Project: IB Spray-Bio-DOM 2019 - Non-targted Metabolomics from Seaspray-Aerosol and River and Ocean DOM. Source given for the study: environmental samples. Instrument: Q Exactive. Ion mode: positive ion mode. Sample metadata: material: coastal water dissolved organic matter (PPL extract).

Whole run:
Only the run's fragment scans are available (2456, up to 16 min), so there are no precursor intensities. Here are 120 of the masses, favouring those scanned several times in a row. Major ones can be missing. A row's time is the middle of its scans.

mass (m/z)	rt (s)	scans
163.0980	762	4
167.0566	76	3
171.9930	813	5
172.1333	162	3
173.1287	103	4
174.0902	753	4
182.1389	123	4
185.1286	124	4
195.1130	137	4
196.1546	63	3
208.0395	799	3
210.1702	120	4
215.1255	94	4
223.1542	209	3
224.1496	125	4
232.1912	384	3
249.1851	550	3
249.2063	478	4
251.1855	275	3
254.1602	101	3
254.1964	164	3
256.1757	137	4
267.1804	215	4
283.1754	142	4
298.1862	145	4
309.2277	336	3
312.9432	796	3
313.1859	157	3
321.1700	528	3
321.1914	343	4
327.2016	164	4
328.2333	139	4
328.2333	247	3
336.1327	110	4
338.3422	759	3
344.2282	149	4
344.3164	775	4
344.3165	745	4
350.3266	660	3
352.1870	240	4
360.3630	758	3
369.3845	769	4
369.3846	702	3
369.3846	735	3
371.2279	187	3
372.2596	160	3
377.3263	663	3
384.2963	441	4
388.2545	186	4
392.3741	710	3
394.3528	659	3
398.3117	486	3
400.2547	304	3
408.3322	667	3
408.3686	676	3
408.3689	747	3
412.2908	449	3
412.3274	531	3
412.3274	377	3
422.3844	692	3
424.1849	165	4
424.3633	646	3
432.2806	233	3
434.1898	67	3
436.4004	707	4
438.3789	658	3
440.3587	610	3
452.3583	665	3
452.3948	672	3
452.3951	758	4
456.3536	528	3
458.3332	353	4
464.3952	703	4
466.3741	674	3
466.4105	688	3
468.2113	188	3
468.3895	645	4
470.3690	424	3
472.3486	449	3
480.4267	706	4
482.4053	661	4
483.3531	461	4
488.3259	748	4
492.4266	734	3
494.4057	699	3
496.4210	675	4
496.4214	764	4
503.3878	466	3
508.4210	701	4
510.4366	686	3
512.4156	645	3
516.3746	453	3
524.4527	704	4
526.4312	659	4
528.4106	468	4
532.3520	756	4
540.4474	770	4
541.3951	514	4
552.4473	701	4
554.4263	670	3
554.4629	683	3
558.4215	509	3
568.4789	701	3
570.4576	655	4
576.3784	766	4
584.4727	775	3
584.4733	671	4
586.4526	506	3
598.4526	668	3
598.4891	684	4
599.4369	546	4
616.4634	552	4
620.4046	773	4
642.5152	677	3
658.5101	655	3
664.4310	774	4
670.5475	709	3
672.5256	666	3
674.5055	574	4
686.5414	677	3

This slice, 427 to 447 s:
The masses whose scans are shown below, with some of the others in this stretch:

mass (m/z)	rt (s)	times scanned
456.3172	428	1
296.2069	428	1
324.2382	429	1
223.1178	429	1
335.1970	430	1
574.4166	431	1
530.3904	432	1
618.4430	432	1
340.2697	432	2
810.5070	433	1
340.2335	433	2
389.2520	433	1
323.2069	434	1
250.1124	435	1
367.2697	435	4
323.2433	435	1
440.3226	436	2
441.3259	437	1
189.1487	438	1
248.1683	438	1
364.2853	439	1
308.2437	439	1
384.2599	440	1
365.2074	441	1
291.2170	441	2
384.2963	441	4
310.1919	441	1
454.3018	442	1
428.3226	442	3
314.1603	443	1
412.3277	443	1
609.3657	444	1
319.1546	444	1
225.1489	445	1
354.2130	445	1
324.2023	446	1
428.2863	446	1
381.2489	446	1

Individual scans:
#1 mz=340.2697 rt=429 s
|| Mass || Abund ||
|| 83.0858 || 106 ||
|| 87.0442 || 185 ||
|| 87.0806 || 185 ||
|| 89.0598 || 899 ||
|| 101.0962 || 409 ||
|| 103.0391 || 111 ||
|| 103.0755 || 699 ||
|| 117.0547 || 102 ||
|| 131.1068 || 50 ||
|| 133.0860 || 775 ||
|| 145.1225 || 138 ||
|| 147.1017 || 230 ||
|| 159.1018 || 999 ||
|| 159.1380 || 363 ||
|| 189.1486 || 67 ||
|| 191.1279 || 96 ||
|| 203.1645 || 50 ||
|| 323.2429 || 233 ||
Likely formula C16H34O6 ([M+NH4]+, ion C16H38NO6+). Estimated probability 0.95. Likely class: Organooxygen compounds.
Peak assignments:
323.2429 C16H35O6+ (NH3 lost)
159.1380 C9H19O2+
159.1018 C8H15O3+
147.1017 C7H15O3+
145.1225 C8H17O2+
131.1068 C7H15O2+
117.0547 C5H9O3+
103.0755 C5H11O2+
103.0391 C4H7O3+
101.0962 C6H13O+
89.0598 C4H9O2+
87.0806 C5H11O+
87.0442 C4H7O2+
83.0858 C6H11+

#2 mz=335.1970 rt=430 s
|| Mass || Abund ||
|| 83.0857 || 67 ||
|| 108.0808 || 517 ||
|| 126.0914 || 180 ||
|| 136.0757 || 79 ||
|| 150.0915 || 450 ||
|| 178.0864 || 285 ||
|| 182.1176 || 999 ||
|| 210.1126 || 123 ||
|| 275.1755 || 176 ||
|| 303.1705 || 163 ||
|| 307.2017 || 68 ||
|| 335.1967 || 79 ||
Ion formula C18H27N2O4+; adduct and structure open. Estimated probability 0.97.
Peak assignments:
335.1967 precursor
307.2017 C17H27N2O3+ (CO lost)
303.1705 C17H23N2O3+ (CH4O lost)
275.1755 C16H23N2O2+ (C2H4O2 lost)
210.1126 C11H16NO3+
182.1176 C10H16NO2+
178.0864 C10H12NO2+
150.0915 C9H12NO+
136.0757 C8H10NO+
126.0914 C7H12NO+
108.0808 C7H10N+
83.0857 C6H11+

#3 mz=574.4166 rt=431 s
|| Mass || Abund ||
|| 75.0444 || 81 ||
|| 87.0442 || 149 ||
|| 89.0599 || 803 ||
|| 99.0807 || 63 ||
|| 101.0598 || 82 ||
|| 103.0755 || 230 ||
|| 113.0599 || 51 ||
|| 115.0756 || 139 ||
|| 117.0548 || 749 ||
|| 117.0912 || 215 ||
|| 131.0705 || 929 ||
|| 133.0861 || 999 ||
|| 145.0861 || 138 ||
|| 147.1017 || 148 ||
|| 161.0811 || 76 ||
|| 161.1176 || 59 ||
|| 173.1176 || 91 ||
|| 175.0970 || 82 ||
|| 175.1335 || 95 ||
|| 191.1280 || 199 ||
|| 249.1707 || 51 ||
Likely formula C27H56O11 ([M+NH4]+, ion C27H60NO11+). Estimated probability 0.95.
Peak assignments:
249.1707 C12H25O5+
191.1280 C9H19O4+
175.1335 C9H19O3+
175.0970 C8H15O4+
173.1176 C9H17O3+
161.1176 C8H17O3+
161.0811 C7H13O4+
147.1017 C7H15O3+
145.0861 C7H13O3+
131.0705 C6H11O3+
117.0912 C6H13O2+
117.0548 C5H9O3+
115.0756 C6H11O2+
113.0599 C6H9O2+
103.0755 C5H11O2+
101.0598 C5H9O2+
99.0807 C6H11O+
89.0599 C4H9O2+
87.0442 C4H7O2+
75.0444 C3H7O2+

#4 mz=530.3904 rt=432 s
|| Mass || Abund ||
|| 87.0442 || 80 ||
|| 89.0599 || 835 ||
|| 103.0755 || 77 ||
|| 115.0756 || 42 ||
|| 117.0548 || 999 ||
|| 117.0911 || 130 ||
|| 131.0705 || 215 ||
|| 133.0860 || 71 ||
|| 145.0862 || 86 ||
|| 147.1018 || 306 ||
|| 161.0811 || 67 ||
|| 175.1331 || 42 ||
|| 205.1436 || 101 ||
Likely formula C25H52O10 ([M+NH4]+, ion C25H56NO10+). A better scan would help confirm this. Estimated probability 0.85.
Peak assignments:
205.1436 C10H21O4+
175.1331 C9H19O3+
161.0811 C7H13O4+
147.1018 C7H15O3+
145.0862 C7H13O3+
131.0705 C6H11O3+
117.0911 C6H13O2+
117.0548 C5H9O3+
115.0756 C6H11O2+
103.0755 C5H11O2+
89.0599 C4H9O2+
87.0442 C4H7O2+

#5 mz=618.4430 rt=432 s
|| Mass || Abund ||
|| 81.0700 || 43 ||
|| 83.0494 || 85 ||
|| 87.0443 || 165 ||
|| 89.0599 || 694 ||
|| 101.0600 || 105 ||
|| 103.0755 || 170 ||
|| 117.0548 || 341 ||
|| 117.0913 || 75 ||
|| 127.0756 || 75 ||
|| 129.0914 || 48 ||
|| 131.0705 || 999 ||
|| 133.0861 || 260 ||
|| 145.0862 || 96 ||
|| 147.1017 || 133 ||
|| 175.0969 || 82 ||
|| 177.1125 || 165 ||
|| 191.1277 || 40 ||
Likely formula C29H60O12 ([M+NH4]+, ion C29H64NO12+). Estimated probability 0.96.
Peak assignments:
191.1277 C9H19O4+
177.1125 C8H17O4+
175.0969 C8H15O4+
147.1017 C7H15O3+
145.0862 C7H13O3+
131.0705 C6H11O3+
129.0914 C7H13O2+
127.0756 C7H11O2+
117.0913 C6H13O2+
117.0548 C5H9O3+
103.0755 C5H11O2+
101.0600 C5H9O2+
89.0599 C4H9O2+
87.0443 C4H7O2+
83.0494 C5H7O+
81.0700 C6H9+

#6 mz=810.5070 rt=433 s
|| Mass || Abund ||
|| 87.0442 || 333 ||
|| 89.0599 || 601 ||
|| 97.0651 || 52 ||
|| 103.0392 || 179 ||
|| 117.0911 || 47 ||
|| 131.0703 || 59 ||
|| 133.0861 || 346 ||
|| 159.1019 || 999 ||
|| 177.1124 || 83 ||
By mass alone: 159.1019 C8H15O3+, 131.0703 C6H11O3+, 103.0392 C4H7O3+, 97.0651 C6H9O+, 89.0599 C4H9O2+, 87.0442 C4H7O2+. Commonly read as 89.0599 (polyethylene glycol unit), though other structures fit. Formula: undetermined. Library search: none.

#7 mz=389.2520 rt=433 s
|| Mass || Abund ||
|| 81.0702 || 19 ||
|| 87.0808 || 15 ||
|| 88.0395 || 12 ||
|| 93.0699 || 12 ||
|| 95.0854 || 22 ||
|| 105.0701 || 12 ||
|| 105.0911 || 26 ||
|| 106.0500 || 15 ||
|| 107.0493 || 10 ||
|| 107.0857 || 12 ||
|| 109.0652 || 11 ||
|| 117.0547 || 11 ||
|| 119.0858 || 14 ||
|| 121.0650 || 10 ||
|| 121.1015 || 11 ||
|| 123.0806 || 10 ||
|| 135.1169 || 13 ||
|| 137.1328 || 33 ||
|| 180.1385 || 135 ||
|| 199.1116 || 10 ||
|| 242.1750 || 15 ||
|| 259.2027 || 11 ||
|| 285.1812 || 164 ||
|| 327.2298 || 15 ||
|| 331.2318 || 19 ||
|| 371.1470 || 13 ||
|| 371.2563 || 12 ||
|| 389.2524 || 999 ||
Ion formula C18H38NaO7+; adduct and structure open. This ion alone may not settle the call.

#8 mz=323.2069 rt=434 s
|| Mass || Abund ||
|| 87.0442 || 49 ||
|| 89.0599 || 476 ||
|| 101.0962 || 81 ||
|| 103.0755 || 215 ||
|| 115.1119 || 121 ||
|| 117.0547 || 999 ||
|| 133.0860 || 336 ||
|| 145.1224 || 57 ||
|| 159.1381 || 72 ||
Likely formula C15H30O7 ([M+H]+, ion C15H31O7+). Estimated probability 0.97.
Peak assignments:
159.1381 C9H19O2+
145.1224 C8H17O2+
117.0547 C5H9O3+
115.1119 C7H15O+
103.0755 C5H11O2+
101.0962 C6H13O+
89.0599 C4H9O2+
87.0442 C4H7O2+
Possible structures for C15H30O7 [M+H]+ (probability):
CCCCOCCOCCOCCOCCOCC(=O)OC, p=0.47
CCCCOCCOCCOCCOCCOCCC(=O)O, p=0.03
other, p=0.50

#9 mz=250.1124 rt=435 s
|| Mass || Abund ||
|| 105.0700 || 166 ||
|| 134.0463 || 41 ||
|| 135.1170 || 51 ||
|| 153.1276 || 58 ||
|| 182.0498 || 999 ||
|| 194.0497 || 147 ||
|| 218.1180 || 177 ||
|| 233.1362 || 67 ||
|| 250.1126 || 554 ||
[M+H]+ of C11H15N5S; best candidate, uncertain: N-(3-methylbut-2-enyl)-2-methylsulfanyl-7H-purin-6-amine, CSc1nc(NCC=C(C)C)c2[nH]cnc2n1. Estimated probability 0.57.
Peak assignments:
250.1126 precursor
194.0497 C7H8N5S+ (C4H8 lost)
182.0498 C6H8N5S+ (C5H8 lost)
134.0463 C5H4N5+
105.0700 C8H9+
Possible structures for C11H15N5S [M+H]+ (probability):
N-(3-methylbut-2-enyl)-2-methylsulfanyl-7H-purin-6-amine, CSc1nc(NCC=C(C)C)c2[nH]cnc2n1, p=0.57
other, p=0.43

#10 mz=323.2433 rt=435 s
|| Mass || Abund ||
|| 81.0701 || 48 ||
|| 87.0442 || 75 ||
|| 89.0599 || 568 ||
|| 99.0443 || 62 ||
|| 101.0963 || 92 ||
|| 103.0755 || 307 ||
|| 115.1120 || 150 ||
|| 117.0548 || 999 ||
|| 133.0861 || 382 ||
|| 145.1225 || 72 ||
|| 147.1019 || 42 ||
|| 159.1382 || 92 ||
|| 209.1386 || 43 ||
Appears at about the same time as scan 1, and the two masses fit one molecule, C16H34O6, as [M+NH4]+ there and [M+H]+ here. That would make the ion C16H35O6+.
Peak assignments:
209.1386 C9H21O5+
159.1382 C9H19O2+
147.1019 C7H15O3+
145.1225 C8H17O2+
117.0548 C5H9O3+
115.1120 C7H15O+
103.0755 C5H11O2+
101.0963 C6H13O+
99.0443 C5H7O2+
89.0599 C4H9O2+
87.0442 C4H7O2+
81.0701 C6H9+
Possible structures for C16H34O6 [M+H]+ (probability):
CCCCCOCCOCCOCCOCCOCCOC, p=0.18
other, p=0.82

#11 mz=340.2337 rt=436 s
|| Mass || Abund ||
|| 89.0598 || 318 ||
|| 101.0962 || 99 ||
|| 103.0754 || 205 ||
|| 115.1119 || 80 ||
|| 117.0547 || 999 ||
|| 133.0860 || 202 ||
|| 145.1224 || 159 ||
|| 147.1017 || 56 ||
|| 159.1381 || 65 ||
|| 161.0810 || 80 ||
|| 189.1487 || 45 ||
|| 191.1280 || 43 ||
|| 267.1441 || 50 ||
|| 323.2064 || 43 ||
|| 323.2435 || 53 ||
Comes out with scan 8, and together they fit one molecule, C15H30O7, as [M+H]+ there and [M+NH4]+ here. Likely CCCCOCCOCCOCCOCCOCC(=O)OC (C15H30O7, [M+NH4]+). Estimated probability 0.72.
Peak assignments:
323.2064 C15H31O7+ (NH3 lost)
267.1441 C11H23O7+ (*OCCOCCOCCOCCOCC(=O)OC)
191.1280 C9H19O4+
189.1487 C10H21O3+ (*CCOCCOCCOCCCC)
161.0810 C7H13O4+ (*CCOCCOCC(=O)OC)
159.1381 C9H19O2+
147.1017 C7H15O3+
145.1224 C8H17O2+ (*CCOCCOCCCC)
117.0547 C5H9O3+ (*CCOCC(=O)OC)
115.1119 C7H15O+
103.0754 C5H11O2+
101.0962 C6H13O+ (*CCOCCCC)
89.0598 C4H9O2+
Possible structures for C15H30O7 [M+NH4]+ (probability):
CCCCOCCOCCOCCOCCOCC(=O)OC, p=0.72
other, p=0.28

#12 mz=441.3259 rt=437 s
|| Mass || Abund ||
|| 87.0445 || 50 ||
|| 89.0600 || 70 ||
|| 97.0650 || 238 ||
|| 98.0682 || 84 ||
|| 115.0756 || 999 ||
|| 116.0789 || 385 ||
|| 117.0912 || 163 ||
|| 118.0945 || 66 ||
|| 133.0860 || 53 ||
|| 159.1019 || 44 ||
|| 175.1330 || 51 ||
Likely formula C21H42O8 ([M+NH4]+, ion C21H46NO8+). Estimated probability 0.84. Likely class: Organooxygen compounds. The selected precursor is its M+1 isotope peak.

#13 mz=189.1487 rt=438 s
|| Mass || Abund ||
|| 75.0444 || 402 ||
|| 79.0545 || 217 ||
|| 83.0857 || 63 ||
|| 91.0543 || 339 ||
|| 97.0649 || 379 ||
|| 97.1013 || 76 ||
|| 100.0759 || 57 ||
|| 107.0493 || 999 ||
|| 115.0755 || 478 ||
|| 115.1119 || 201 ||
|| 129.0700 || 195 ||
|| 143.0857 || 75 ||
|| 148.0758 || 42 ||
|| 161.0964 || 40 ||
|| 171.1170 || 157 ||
Likely formula C10H20O3 ([M+H]+, ion C10H21O3+). Estimated probability 0.78.
Peak assignments:
115.1119 C7H15O+ (C3H6O2 lost)
115.0755 C6H11O2+ (C4H10O lost)
97.1013 C7H13+ (C3H8O3 lost)
97.0649 C6H9O+
91.0543 C7H7+
83.0857 C6H11+
79.0545 C6H7+
75.0444 C3H7O2+

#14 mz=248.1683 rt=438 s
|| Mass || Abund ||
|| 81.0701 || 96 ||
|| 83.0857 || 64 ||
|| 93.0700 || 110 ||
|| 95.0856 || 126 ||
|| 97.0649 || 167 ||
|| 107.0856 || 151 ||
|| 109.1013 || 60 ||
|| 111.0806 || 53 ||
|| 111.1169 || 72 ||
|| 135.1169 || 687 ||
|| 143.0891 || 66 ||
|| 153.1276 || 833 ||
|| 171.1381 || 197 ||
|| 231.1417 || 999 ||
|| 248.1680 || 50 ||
Ion formula C12H26NO2S+; adduct and structure open. Estimated probability 0.98.
Peak assignments:
248.1680 precursor
231.1417 C12H23O2S+ (NH3 lost)
171.1381 C10H19O2+ (C2H7NS lost)
153.1276 C10H17O+
143.0891 C8H15S+
135.1169 C10H15+
111.1169 C8H15+
111.0806 C7H11O+
109.1013 C8H13+
107.0856 C8H11+
97.0649 C6H9O+
95.0856 C7H11+
93.0700 C7H9+
83.0857 C6H11+
81.0701 C6H9+

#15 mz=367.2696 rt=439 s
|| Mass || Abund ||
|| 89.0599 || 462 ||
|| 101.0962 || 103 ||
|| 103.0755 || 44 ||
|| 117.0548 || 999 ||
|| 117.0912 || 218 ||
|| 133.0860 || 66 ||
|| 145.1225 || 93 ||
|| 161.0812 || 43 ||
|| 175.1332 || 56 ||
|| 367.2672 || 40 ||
Likely formula C18H38O7 ([M+H]+, ion C18H39O7+). Estimated probability 0.93. Likely class: Organooxygen compounds.
Peak assignments:
367.2672 precursor
175.1332 C9H19O3+
161.0812 C7H13O4+
145.1225 C8H17O2+
117.0912 C6H13O2+
117.0548 C5H9O3+
103.0755 C5H11O2+
101.0962 C6H13O+
89.0599 C4H9O2+

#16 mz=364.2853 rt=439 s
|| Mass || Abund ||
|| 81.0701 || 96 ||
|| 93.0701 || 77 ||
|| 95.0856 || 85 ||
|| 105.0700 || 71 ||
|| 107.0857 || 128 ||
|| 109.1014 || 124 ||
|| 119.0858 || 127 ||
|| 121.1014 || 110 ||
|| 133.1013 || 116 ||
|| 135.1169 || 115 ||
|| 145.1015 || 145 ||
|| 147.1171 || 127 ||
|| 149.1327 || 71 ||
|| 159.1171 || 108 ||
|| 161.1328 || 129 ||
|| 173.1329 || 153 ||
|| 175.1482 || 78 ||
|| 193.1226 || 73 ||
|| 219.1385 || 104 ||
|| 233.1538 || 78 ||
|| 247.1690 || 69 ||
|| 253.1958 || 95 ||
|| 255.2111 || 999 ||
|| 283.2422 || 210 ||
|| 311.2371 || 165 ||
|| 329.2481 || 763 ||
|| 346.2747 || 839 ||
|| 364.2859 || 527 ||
Ion formula C22H38NO3+; adduct and structure open. Estimated probability 1.00. Likely class: Steroids and steroid derivatives.
Peak assignments:
364.2859 precursor
346.2747 C22H36NO2+ (H2O lost)
329.2481 C22H33O2+ (H2O + NH3 lost)
311.2371 C22H31O+ (2 H2O + NH3 lost)
283.2422 C21H31+
255.2111 C19H27+
253.1958 C19H25+
247.1690 C16H23O2+
233.1538 C15H21O2+
219.1385 C14H19O2+
193.1226 C12H17O2+
175.1482 C13H19+
173.1329 C13H17+
161.1328 C12H17+
159.1171 C12H15+
149.1327 C11H17+
147.1171 C11H15+
145.1015 C11H13+
135.1169 C10H15+
121.1014 C9H13+
119.0858 C9H11+
109.1014 C8H13+
107.0857 C8H11+
105.0700 C8H9+
95.0856 C7H11+
93.0701 C7H9+
81.0701 C6H9+

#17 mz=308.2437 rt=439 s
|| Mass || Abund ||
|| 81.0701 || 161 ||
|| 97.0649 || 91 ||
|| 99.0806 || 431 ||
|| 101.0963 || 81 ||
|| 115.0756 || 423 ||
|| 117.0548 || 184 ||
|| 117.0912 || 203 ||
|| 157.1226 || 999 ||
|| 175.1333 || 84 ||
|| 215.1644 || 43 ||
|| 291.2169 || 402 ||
Likely formula C15H30O5 ([M+NH4]+, ion C15H34NO5+). Estimated probability 0.90.
Peak assignments:
291.2169 C15H31O5+ (NH3 lost)
215.1644 C12H23O3+
175.1333 C9H19O3+
157.1226 C9H17O2+
117.0912 C6H13O2+
117.0548 C5H9O3+
115.0756 C6H11O2+
101.0963 C6H13O+
99.0806 C6H11O+
97.0649 C6H9O+
81.0701 C6H9+

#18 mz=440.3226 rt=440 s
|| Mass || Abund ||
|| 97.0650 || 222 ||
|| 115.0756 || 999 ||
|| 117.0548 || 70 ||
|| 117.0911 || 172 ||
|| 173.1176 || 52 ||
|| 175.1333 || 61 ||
Likely formula C21H42O8 ([M+NH4]+, ion C21H46NO8+). Estimated probability 0.98. Likely class: Organooxygen compounds.
Peak assignments:
175.1333 C9H19O3+
173.1176 C9H17O3+
117.0911 C6H13O2+
117.0548 C5H9O3+
115.0756 C6H11O2+
97.0650 C6H9O+
Possible structures for C21H42O8 [M+NH4]+ (probability):
CC(O)COC(C)COC(C)COC(C)COC(C)COC(C)COCC1CO1 (in silico), p=0.13
other, p=0.87

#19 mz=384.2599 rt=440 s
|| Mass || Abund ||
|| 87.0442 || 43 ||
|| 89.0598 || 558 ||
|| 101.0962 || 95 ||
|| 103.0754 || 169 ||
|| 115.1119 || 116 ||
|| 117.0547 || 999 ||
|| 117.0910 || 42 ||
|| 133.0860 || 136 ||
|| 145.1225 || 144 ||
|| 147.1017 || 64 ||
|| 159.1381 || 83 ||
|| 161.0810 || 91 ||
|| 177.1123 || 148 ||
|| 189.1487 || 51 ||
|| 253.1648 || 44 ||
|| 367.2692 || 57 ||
Likely CCCCOCCOCCOCCOCCOCCOCC(=O)OC (C17H34O8, [M+NH4]+). Estimated probability 0.73.
Peak assignments:
253.1648 C11H25O6+
189.1487 C10H21O3+ (*CCOCCOCCOCCCC)
177.1123 C8H17O4+
161.0810 C7H13O4+ (*CCOCCOCC(=O)OC)
159.1381 C9H19O2+
147.1017 C7H15O3+
145.1225 C8H17O2+ (*CCOCCOCCCC)
117.0910 C6H13O2+ (*OCCOCCCC)
117.0547 C5H9O3+ (*CCOCC(=O)OC)
115.1119 C7H15O+
103.0754 C5H11O2+
101.0962 C6H13O+ (*CCOCCCC)
89.0598 C4H9O2+
87.0442 C4H7O2+
Possible structures for C17H34O8 [M+NH4]+ (probability):
CCCCOCCOCCOCCOCCOCCOCC(=O)OC, p=0.73
other, p=0.27

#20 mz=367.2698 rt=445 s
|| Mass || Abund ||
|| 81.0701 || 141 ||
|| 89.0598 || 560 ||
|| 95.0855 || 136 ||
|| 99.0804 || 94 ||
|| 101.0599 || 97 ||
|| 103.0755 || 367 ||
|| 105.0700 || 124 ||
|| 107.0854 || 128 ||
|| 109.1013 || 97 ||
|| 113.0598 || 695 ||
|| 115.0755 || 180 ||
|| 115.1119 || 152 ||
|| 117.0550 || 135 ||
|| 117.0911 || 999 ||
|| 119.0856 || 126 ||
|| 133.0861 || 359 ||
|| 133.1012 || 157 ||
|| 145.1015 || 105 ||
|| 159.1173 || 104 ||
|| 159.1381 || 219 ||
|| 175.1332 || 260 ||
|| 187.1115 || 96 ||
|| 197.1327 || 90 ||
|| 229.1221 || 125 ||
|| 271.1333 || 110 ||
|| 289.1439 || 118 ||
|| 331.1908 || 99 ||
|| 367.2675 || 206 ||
Likely formula C18H38O7 ([M+H]+, ion C18H39O7+). Estimated probability 0.92. Likely class: Organooxygen compounds.
Peak assignments:
367.2675 precursor
197.1327 C15H17+
187.1115 C13H15O+
175.1332 C9H19O3+
159.1381 C9H19O2+
159.1173 C12H15+
145.1015 C11H13+
119.0856 C9H11+
117.0911 C6H13O2+
117.0550 C5H9O3+
115.1119 C7H15O+
115.0755 C6H11O2+
113.0598 C6H9O2+
109.1013 C8H13+
107.0854 C8H11+
105.0700 C8H9+
103.0755 C5H11O2+
101.0599 C5H9O2+
99.0804 C6H11O+
95.0855 C7H11+
89.0598 C4H9O2+
81.0701 C6H9+

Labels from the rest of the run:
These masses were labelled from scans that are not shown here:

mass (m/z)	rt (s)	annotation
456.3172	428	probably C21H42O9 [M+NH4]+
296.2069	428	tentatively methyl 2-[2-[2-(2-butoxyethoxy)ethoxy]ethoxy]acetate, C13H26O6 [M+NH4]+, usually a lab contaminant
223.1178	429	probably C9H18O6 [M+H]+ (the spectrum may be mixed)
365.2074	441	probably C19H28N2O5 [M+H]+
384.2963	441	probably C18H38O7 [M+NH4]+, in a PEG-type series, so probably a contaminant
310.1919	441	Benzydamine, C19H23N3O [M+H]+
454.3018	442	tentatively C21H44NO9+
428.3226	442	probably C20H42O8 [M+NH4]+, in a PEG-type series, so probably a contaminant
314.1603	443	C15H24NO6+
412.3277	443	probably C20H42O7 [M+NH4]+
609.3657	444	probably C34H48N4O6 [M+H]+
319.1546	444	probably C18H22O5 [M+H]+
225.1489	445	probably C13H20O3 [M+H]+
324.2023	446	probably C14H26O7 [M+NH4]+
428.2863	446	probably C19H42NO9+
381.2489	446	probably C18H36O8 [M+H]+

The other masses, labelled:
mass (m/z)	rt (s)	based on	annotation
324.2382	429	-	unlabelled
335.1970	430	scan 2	C18H27N2O4+
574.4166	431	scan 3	probably C27H56O11 [M+NH4]+
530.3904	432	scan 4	probably C25H52O10 [M+NH4]+
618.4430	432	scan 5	probably C29H60O12 [M+NH4]+
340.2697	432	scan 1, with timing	probably [M+NH4]+ of the molecule that gives 323.2433 (C16H34O6)
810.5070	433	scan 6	unlabelled
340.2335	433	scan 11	likely CCCCOCCOCCOCCOCCOCC(=O)OC, C15H30O7 [M+NH4]+, usually a lab contaminant
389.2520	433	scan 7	probably C18H38NaO7+
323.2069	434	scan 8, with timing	probably [M+H]+ of the molecule that gives 340.2335 (likely CCCCOCCOCCOCCOCCOCC(=O)OC), usually a lab contaminant
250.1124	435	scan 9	tentatively N-(3-methylbut-2-enyl)-2-methylsulfanyl-7H-purin-6-amine, C11H15N5S [M+H]+
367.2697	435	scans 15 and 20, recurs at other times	probably C18H38O7 [M+H]+ (perhaps background, or a peak's tail)
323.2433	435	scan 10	probably C16H34O6 [M+H]+
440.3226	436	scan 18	probably C21H42O8 [M+NH4]+
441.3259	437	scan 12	perhaps an isotope peak of C21H46NO8+
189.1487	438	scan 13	probably C10H20O3 [M+H]+
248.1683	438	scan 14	C12H26NO2S+
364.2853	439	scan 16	C22H38NO3+
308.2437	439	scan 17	probably C15H30O5 [M+NH4]+
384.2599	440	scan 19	likely CCCCOCCOCCOCCOCCOCCOCC(=O)OC, C17H34O8 [M+NH4]+, usually a lab contaminant
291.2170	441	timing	probably [M+H]+ of the molecule that gives 308.2437 (C15H30O5)
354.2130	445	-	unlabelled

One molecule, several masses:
- At 433 s, 2 masses probably come from one molecule, likely CCCCOCCOCCOCCOCCOCC(=O)OC (C15H30O7), usually a lab contaminant: 340.2335 [M+NH4]+ and 323.2069 [M+H]+.
- At 435 s, 2 masses probably come from one molecule, C16H34O6: 323.2433 [M+H]+ and 340.2697 [M+NH4]+.
- At 439 s, 2 masses probably come from one molecule, C15H30O5: 308.2437 [M+NH4]+ and 291.2170 [M+H]+.